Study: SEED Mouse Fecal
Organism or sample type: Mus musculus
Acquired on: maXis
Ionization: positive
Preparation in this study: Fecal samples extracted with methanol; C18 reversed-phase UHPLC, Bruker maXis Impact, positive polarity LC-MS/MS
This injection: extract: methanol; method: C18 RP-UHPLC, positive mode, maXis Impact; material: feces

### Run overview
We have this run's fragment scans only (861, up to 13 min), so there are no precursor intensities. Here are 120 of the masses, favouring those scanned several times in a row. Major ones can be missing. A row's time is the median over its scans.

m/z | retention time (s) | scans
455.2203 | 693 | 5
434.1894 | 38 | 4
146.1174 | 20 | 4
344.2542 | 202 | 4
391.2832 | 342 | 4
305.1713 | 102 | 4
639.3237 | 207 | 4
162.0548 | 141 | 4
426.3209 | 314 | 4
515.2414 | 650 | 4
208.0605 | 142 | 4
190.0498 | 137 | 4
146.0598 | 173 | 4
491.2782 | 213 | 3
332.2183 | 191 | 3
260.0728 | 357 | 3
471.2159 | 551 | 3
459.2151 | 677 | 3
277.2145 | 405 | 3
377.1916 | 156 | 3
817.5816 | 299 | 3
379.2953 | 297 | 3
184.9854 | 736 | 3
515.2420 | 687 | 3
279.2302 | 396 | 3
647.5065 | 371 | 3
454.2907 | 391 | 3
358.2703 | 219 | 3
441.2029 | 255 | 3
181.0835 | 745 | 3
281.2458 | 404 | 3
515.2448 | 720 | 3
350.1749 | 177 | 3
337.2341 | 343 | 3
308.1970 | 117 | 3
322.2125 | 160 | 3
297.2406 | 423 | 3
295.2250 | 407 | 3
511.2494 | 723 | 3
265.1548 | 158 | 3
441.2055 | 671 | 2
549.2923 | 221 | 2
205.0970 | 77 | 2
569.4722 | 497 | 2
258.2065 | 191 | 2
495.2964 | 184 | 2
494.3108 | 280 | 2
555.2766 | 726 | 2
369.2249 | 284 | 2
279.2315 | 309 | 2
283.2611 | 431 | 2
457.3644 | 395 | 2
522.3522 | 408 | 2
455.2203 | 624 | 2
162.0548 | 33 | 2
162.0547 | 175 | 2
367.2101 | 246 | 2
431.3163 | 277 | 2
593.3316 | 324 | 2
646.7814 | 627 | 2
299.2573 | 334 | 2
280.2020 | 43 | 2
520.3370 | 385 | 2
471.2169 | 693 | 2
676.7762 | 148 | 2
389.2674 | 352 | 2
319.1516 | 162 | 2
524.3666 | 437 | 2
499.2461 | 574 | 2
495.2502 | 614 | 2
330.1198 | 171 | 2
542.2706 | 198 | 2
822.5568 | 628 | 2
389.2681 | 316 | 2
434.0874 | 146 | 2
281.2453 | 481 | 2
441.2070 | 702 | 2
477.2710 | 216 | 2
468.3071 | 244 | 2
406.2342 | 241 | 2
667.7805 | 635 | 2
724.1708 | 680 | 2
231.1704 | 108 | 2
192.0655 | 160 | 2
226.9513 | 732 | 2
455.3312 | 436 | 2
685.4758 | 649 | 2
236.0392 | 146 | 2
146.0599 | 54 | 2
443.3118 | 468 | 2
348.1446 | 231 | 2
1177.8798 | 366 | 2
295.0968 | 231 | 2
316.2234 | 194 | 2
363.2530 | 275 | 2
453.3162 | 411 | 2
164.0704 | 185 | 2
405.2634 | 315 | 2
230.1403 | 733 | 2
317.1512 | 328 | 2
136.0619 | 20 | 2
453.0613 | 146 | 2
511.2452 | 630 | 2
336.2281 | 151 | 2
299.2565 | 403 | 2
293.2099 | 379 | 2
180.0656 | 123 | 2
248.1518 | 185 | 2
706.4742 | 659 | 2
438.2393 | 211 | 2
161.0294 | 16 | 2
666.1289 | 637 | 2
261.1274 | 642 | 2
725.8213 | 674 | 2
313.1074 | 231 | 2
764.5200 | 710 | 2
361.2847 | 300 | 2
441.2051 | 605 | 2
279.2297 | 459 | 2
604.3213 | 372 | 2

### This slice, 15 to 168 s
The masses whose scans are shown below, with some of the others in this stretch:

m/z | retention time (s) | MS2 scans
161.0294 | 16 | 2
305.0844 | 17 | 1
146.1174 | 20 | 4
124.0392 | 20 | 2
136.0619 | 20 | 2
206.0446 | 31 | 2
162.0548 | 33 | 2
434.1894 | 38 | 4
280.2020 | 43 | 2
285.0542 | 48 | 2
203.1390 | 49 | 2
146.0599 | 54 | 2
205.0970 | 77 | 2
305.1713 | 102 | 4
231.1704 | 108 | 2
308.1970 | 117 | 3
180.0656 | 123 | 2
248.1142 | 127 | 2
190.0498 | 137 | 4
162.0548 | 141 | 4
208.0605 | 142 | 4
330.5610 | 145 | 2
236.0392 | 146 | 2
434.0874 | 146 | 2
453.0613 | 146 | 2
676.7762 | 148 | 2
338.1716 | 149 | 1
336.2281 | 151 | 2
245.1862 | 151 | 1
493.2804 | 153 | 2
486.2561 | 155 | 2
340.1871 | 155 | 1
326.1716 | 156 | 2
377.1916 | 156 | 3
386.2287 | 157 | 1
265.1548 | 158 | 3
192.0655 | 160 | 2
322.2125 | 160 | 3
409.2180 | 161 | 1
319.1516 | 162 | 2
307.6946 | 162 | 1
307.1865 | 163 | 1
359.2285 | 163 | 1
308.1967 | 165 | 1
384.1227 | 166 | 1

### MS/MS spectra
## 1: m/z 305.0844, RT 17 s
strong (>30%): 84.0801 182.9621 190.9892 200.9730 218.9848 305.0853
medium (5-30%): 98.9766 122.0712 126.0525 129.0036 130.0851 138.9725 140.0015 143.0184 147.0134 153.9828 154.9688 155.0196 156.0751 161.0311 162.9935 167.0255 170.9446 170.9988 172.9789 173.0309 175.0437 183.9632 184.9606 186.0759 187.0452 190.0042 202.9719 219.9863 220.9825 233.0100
By mass alone: 84.0801 C5H10N+. Commonly read as 84.0801 (lysine or pipecolate immonium), though other structures fit.

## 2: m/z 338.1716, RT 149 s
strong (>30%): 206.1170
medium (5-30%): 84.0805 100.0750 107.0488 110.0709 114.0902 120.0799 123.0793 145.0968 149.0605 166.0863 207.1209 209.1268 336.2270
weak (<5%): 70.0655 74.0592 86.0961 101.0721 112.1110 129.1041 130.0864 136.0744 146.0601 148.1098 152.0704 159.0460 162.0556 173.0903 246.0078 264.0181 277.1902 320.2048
Ion C16H24N3O5+, likely [M+H]+ of C16H23N3O5; structure open. (p = 0.85).
Annotated peaks:
  209.1268 C11H17N2O2+
  206.1170 C12H16NO2+
  166.0863 C9H12NO2+
  162.0556 C9H8NO2+
  152.0704 C8H10NO2+
  149.0605 C9H9O2+
  145.0968 C6H13N2O2+
  123.0793 C8H11O+
  120.0799 C8H10N+
  114.0902 C6H12NO+
  110.0709 C5H8N3+
  107.0488 C7H7O+
  100.0750 C5H10NO+
  84.0805 C5H10N+
  74.0592 C3H8NO+

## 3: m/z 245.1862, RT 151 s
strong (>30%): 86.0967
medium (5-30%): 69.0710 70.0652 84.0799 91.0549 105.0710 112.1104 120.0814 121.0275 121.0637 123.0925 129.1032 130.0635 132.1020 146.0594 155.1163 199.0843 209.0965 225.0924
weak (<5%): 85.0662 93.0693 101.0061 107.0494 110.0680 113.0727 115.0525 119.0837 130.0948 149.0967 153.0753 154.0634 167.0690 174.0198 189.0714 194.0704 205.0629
Best ion formula, uncertain: C12H25N2O3+. (p = 0.54). Class: Carboxylic acids and derivatives.
Annotated peaks:
  155.1163 C8H15N2O+ (loss of C4H10O2)
  132.1020 C6H14NO2+
  130.0635 C9H8N+
  129.1032 C6H13N2O+
  123.0925 C7H11N2+
  121.0637 C8H9O+
  121.0275 C7H5O2+
  120.0814 C8H10N+
  119.0837 C9H11+
  115.0525 C9H7+
  112.1104 C7H14N+
  107.0494 C7H7O+
  105.0710 C8H9+
  91.0549 C7H7+
  86.0967 C5H12N+
  84.0799 C5H10N+
  70.0652 C4H8N+
  69.0710 C5H9+

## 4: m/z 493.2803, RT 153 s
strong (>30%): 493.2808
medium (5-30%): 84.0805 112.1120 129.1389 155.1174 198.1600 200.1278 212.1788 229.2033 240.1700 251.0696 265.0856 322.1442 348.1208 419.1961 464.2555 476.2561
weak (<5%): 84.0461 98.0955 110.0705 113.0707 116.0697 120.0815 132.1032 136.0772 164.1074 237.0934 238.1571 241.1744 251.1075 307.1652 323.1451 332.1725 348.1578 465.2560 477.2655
[M+H]+ of C28H36N4O4; a weak lead is O=C1C2c3cc(ccc3OC2c2ccc(O)cc2)C2CC(O)=NCCCN1CCCCNCCCN2 or something close to it. (p = 0.51).
Annotated peaks:
  493.2808 precursor
  476.2561 C28H34N3O4+ (loss of NH3)
  464.2555 C27H34N3O4+ (loss of CH3N)
  419.1961 C25H27N2O4+ (loss of C3H10N2)
  348.1578 C22H22NO3+
  348.1208 C21H18NO4+
  332.1725 C21H22N3O+
  322.1442 C20H20NO3+
  265.0856 C17H13O3+
  251.1075 C17H15O2+
  251.0696 C16H11O3+
  240.1700 C12H22N3O2+
  238.1571 C17H20N+
  229.2033 C11H25N4O+
  200.1278 C10H18NO3+
  198.1600 C10H20N3O+
  164.1074 C10H14NO+
  155.1174 C8H15N2O+
  132.1032 C6H14NO2+
  129.1389 C7H17N2+
  120.0815 C8H10N+
  116.0697 C5H10NO2+
  113.0707 C5H9N2O+
  112.1120 C7H14N+
  110.0705 C5H8N3+
  98.0955 C6H12N+
  84.0805 C5H10N+
Possible structures for C28H36N4O4 [M+H]+ (probability):
  O=C1C2c3cc(ccc3OC2c2ccc(O)cc2)C2CC(O)=NCCCN1CCCCNCCCN2 42%
  O=C1CC2NCCCNCCCCN(CCCN1)C(=O)C1c3c(cccc32)OC1c1ccc(O)cc1 13%
  O=C1CC2NCCCNCCCCN(CCCN1)C(=O)C=Cc1ccc(O)c(c1)Oc1ccc2cc1 6%
  something else 39%

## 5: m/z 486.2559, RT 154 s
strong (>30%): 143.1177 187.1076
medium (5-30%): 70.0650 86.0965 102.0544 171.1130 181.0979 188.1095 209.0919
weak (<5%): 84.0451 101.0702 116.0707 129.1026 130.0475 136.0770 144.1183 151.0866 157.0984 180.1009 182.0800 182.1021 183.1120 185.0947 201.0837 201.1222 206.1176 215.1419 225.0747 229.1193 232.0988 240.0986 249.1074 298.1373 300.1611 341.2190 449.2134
Ion C21H36N5O8+, likely [M+H]+ of C21H35N5O8; structure open. This scan alone may not settle the call. (p = 0.84).
Annotated peaks:
  209.0919 C10H13N2O3+
  206.1176 C12H16NO2+
  187.1076 C8H15N2O3+
  183.1120 C9H15N2O2+
  182.0800 C9H12NO3+
  181.0979 C9H13N2O2+
  171.1130 C8H15N2O2+
  143.1177 C7H15N2O+
  136.0770 C8H10NO+
  129.1026 C6H13N2O+
  116.0707 C5H10NO2+
  102.0544 C4H8NO2+
  86.0965 C5H12N+
  70.0650 C4H8N+

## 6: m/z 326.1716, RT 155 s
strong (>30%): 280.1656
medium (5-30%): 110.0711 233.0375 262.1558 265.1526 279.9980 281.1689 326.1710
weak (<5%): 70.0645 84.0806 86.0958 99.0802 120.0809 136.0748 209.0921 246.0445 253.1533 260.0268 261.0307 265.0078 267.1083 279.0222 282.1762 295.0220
Best ion formula, uncertain: C15H24N3O5+. This scan alone may not settle the call. (p = 0.81).
Annotated peaks:
  326.1710 precursor
  280.1656 C14H22N3O3+ (loss of CH2O2)
  265.1526 C14H21N2O3+ (loss of CH3NO2)
  262.1558 C14H20N3O2+ (loss of CH2O2 + H2O)
  110.0711 C5H8N3+
Possible structures for C15H23N3O5 [M+H]+ (probability):
  O=C(O)CCCCCCCC(=O)NC(Cc1cnc[nH]1)C(=O)O (in silico) 13%
  something else 87%

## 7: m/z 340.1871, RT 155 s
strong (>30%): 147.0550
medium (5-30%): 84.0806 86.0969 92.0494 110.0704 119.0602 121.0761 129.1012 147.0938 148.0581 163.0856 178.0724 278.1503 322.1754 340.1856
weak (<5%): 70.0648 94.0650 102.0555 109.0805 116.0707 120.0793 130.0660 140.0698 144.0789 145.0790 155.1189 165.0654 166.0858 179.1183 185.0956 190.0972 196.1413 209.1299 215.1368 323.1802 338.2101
Best ion formula, uncertain: C16H26N3O5+. This scan alone may not settle the call. (p = 0.70).
Annotated peaks:
  340.1856 precursor
  322.1754 C16H24N3O4+ (loss of H2O)
  278.1503 C14H20N3O3+ (loss of C2H6O2)
  163.0856 C9H11N2O+
  147.0550 C8H7N2O+
  129.1012 C6H13N2O+
  121.0761 C7H9N2+
  120.0793 C8H10N+
  119.0602 C7H7N2+
  110.0704 C5H8N3+
  94.0650 C6H8N+
  92.0494 C6H6N+
  86.0969 C5H12N+
  84.0806 C5H10N+

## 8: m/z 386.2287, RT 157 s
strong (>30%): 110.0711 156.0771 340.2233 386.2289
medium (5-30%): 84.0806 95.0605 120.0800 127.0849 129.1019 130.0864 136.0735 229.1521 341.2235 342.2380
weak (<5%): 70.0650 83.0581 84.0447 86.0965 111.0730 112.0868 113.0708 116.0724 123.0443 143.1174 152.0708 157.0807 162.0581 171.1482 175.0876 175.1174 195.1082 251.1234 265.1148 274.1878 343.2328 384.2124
Best ion formula, uncertain: C18H32N3O6+. (p = 0.86). Class: Carboxylic acids and derivatives. This scan alone may not settle the call.
Annotated peaks:
  386.2289 precursor
  342.2380 C17H32N3O4+ (loss of CO2)
  340.2233 C17H30N3O4+ (loss of CH2O2)
  251.1234 C9H19N2O6+
  229.1521 C11H21N2O3+
  175.0876 C10H11N2O+
  171.1482 C9H19N2O+
  156.0771 C6H10N3O2+
  152.0708 C8H10NO2+
  143.1174 C7H15N2O+
  136.0735 C8H10NO+
  130.0864 C6H12NO2+
  129.1019 C6H13N2O+
  127.0849 C6H11N2O+
  123.0443 C7H7O2+
  120.0800 C8H10N+
  113.0708 C5H9N2O+
  112.0868 C5H10N3+
  110.0711 C5H8N3+
  95.0605 C5H7N2+
  86.0965 C5H12N+
  84.0806 C5H10N+
  84.0447 C4H6NO+
  83.0581 C4H7N2+
  70.0650 C4H8N+

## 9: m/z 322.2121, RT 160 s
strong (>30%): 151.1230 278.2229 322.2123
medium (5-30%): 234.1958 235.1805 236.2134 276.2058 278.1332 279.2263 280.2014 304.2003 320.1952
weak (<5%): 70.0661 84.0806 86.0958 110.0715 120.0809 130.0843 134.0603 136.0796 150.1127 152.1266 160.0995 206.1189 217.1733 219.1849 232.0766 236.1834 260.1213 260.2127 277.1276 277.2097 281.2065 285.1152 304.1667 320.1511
Best ion formula, uncertain: C17H28N3O3+. This scan alone may not settle the call. (p = 0.88).
Annotated peaks:
  322.2123 precursor
  304.2003 C17H26N3O2+ (loss of H2O)
  280.2014 C15H26N3O2+ (loss of C2H2O)
  278.2229 C16H28N3O+ (loss of CO2)
  276.2058 C16H26N3O+ (loss of CH2O2)
  236.2134 C14H26N3+ (loss of C3H2O3)
  235.1805 C14H23N2O+ (loss of C3H5NO2)
  234.1958 C14H24N3+ (loss of C3H4O3)
  219.1849 C14H23N2+
  206.1189 C12H16NO2+
  151.1230 C9H15N2+
  150.1127 C6H16NO3+
  120.0809 C8H10N+
  86.0958 C5H12N+
  84.0806 C5H10N+

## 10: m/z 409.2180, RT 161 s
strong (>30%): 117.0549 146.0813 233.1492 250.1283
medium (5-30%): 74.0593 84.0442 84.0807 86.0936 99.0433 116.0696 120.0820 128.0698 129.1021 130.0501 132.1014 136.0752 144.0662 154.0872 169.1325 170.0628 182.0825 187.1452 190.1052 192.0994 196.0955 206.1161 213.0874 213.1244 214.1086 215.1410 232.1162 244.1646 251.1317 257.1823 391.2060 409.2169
Ion C17H33N2O9+, likely [M+H]+ of C17H32N2O9; structure open. (p = 0.83).
Annotated peaks:
  409.2169 precursor
  391.2060 C17H31N2O8+ (loss of H2O)
  257.1823 C13H25N2O3+
  250.1283 C10H20NO6+
  233.1492 C10H21N2O4+
  232.1162 C10H18NO5+
  215.1410 C15H19O+
  213.0874 C9H13N2O4+
  206.1161 C12H16NO2+
  196.0955 C10H14NO3+
  192.0994 C11H14NO2+
  190.1052 C8H16NO4+
  169.1325 C9H17N2O+
  154.0872 C8H12NO2+
  146.0813 C6H12NO3+
  144.0662 C6H10NO3+
  136.0752 C8H10NO+
  132.1014 C6H14NO2+
  130.0501 C5H8NO3+
  129.1021 C6H13N2O+
  128.0698 C6H10NO2+
  120.0820 C8H10N+
  117.0549 C5H9O3+
  116.0696 C5H10NO2+
  99.0433 C5H7O2+
  84.0807 C5H10N+
  84.0442 C4H6NO+
  74.0593 C3H8NO+

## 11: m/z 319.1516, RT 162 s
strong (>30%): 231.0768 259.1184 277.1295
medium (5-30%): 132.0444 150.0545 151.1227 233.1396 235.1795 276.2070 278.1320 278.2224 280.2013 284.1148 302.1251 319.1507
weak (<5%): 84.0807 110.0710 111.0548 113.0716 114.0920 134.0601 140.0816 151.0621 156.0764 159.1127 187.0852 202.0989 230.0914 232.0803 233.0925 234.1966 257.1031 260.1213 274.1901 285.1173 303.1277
Best ion formula, uncertain: C14H19N6O3+. This scan alone may not settle the call. (p = 0.73).
Annotated peaks:
  319.1507 precursor
  302.1251 C14H16N5O3+ (loss of NH3)
  284.1148 C14H14N5O2+ (loss of H2O + NH3)
  277.1295 C13H17N4O3+ (loss of CH2N2)
  259.1184 C13H15N4O2+ (loss of CH4N2O)
  257.1031 C13H13N4O2+ (loss of CH6N2O)
  233.1396 C12H17N4O+ (loss of C2H2N2O2)
  231.0768 C12H11N2O3+ (loss of C2H8N4)
  187.0852 C11H11N2O+
  151.1227 C9H15N2+
  150.0545 C8H8NO2+
  140.0816 C6H10N3O+
  132.0444 C8H6NO+
  111.0548 C5H7N2O+

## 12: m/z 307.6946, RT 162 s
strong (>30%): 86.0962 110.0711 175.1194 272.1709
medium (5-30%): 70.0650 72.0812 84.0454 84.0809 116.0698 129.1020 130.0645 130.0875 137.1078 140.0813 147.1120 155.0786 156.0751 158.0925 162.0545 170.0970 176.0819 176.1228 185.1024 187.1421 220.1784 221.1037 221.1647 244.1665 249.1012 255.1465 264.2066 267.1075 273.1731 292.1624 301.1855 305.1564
By mass alone: 86.0962 C5H12N+, 84.0809 C5H10N+, 84.0454 C4H6NO+, 72.0812 C4H10N+, 70.0650 C4H8N+. Commonly read as 86.0962 (leucine or isoleucine immonium), though other structures fit.

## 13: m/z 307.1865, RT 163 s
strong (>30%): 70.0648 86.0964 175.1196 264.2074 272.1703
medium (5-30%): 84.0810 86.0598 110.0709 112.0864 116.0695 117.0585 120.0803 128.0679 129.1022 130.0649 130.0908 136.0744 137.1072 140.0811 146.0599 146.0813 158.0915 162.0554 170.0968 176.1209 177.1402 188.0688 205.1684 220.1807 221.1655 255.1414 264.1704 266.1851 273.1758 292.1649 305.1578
Candidate ion formulas, none certain: C14H23N6O2+ 0.08. By mass alone: 137.1072 C8H13N2+, 116.0695 C5H10NO2+, 86.0964 C5H12N+, 86.0598 C4H8NO+, 84.0810 C5H10N+, 70.0648 C4H8N+. Commonly read as 86.0964 (leucine or isoleucine immonium), 84.0810 (lysine or pipecolate immonium), 70.0648 (proline immonium), though other structures fit.

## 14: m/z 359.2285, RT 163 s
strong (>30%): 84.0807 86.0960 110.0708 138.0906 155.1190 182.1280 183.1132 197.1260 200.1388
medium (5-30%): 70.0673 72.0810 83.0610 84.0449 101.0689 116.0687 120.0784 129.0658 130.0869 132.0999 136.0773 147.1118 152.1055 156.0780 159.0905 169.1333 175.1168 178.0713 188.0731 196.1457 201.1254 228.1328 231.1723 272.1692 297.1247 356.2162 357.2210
[M+H]+ of C16H30N4O5; a weak lead is Gln-Val-Leu, CC(C)CC(NC(=O)C(NC(=O)C(N)CCC(N)=O)C(C)C)C(=O)O or something close to it. (p = 0.50).
Annotated peaks:
  228.1328 C10H18N3O3+
  201.1254 C14H17O+
  200.1388 C9H18N3O2+
  197.1260 C10H17N2O2+
  183.1132 C9H15N2O2+
  182.1280 C9H16N3O+
  178.0713 C6H12NO5+
  175.1168 C6H15N4O2+
  169.1333 C9H17N2O+
  159.0905 C10H11N2+
  155.1190 C8H15N2O+
  152.1055 C9H14NO+
  147.1118 C6H15N2O2+
  138.0906 C8H12NO+
  130.0869 C6H12NO2+
  129.0658 C5H9N2O2+
  110.0708 C5H8N3+
  101.0689 C4H9N2O+
  86.0960 C5H12N+
  84.0807 C5H10N+
  84.0449 C4H6NO+
  83.0610 C4H7N2+
  72.0810 C4H10N+
Possible structures for C16H30N4O5 [M+H]+ (probability):
  Gln-Val-Leu, CC(C)CC(NC(=O)C(NC(=O)C(N)CCC(N)=O)C(C)C)C(=O)O 28%
  Gln-Val-Ile, CCC(C)C(NC(=O)C(NC(=O)C(N)CCC(N)=O)C(C)C)C(=O)O 8%
  something else 64%

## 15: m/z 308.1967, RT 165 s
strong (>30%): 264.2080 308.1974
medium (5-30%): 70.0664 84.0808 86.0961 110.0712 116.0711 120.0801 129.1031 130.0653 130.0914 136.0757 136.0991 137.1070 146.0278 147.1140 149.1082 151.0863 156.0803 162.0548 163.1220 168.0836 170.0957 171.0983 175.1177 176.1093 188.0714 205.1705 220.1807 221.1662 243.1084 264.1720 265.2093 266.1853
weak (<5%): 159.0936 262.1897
Best ion formula, uncertain: C16H26N3O3+. This scan alone may not settle the call. (p = 0.74).
Annotated peaks:
  308.1974 precursor
  266.1853 C14H24N3O2+ (loss of C2H2O)
  264.2080 C15H26N3O+ (loss of CO2)
  264.1720 C14H22N3O2+ (loss of C2H4O)
  262.1897 C15H24N3O+ (loss of CH2O2)
  221.1662 C13H21N2O+ (loss of C3H5NO2)
  220.1807 C13H22N3+ (loss of C3H4O3)
  205.1705 C13H21N2+
  163.1220 C10H15N2+
  162.0548 C9H8NO2+
  156.0803 C11H10N+
  151.0863 C8H11N2O+
  149.1082 C9H13N2+
  147.1140 C6H15N2O2+
  137.1070 C8H13N2+
  136.0757 C8H10NO+
  130.0653 C9H8N+
  129.1031 C6H13N2O+
  120.0801 C8H10N+
  116.0711 C5H10NO2+
  110.0712 C5H8N3+
  86.0961 C5H12N+
  84.0808 C5H10N+
  70.0664 C4H8N+

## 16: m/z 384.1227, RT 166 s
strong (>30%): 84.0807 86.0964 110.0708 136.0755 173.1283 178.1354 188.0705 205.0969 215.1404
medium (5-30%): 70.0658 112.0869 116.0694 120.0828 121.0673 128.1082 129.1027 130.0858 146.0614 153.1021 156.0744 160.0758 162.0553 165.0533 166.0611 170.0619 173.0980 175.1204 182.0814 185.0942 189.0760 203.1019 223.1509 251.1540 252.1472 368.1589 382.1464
Candidate ion formulas, none certain: C16H22N3O6S+ 0.14. By mass alone: 128.1082 C7H14NO+, 116.0694 C5H10NO2+, 86.0964 C5H12N+, 84.0807 C5H10N+, 70.0658 C4H8N+. Commonly read as 86.0964 (leucine or isoleucine immonium), 84.0807 (lysine or pipecolate immonium), 70.0658 (proline immonium), though other structures fit.

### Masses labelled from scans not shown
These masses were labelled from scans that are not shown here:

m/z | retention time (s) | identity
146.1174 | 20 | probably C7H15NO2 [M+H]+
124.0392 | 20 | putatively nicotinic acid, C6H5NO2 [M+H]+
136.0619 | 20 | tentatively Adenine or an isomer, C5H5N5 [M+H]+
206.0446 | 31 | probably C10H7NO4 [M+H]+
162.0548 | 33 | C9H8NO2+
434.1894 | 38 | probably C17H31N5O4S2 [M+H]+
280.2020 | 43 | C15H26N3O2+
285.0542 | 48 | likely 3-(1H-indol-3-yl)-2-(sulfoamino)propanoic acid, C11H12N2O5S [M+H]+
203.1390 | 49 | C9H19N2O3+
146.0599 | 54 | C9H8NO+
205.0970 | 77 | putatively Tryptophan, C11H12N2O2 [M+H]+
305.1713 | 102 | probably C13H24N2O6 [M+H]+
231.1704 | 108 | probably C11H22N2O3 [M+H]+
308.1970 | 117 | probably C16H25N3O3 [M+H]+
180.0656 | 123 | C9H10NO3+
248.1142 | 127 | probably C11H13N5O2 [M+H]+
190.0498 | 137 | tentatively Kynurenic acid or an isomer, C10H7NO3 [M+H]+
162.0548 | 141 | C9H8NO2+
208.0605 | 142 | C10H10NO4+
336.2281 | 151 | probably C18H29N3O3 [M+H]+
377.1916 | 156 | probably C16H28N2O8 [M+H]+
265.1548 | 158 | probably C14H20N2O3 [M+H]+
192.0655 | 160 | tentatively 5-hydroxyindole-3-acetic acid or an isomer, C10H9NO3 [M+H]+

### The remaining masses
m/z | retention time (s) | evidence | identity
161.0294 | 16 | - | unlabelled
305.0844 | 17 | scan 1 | unlabelled
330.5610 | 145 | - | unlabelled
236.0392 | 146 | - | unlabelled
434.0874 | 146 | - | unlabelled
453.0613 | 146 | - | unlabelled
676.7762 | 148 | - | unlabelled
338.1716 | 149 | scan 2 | probably C16H23N3O5 [M+H]+
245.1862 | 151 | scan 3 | tentatively C12H25N2O3+
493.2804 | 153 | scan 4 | tentatively O=C1C2c3cc(ccc3OC2c2ccc(O)cc2)C2CC(O)=NCCCN1CCCCNCCCN2 or an isomer, C28H36N4O4 [M+H]+
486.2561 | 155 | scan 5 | probably C21H35N5O8 [M+H]+
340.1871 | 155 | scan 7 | tentatively C16H26N3O5+
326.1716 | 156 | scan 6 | tentatively C15H24N3O5+
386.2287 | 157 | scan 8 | tentatively C18H32N3O6+
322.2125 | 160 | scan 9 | tentatively C17H28N3O3+
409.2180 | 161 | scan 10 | probably C17H32N2O9 [M+H]+
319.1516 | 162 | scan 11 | tentatively C14H19N6O3+
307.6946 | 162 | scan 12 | unlabelled
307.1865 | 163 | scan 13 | unlabelled
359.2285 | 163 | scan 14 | tentatively Gln-Val-Leu or an isomer, C16H30N4O5 [M+H]+
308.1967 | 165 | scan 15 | tentatively C16H26N3O3+
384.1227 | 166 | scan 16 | unlabelled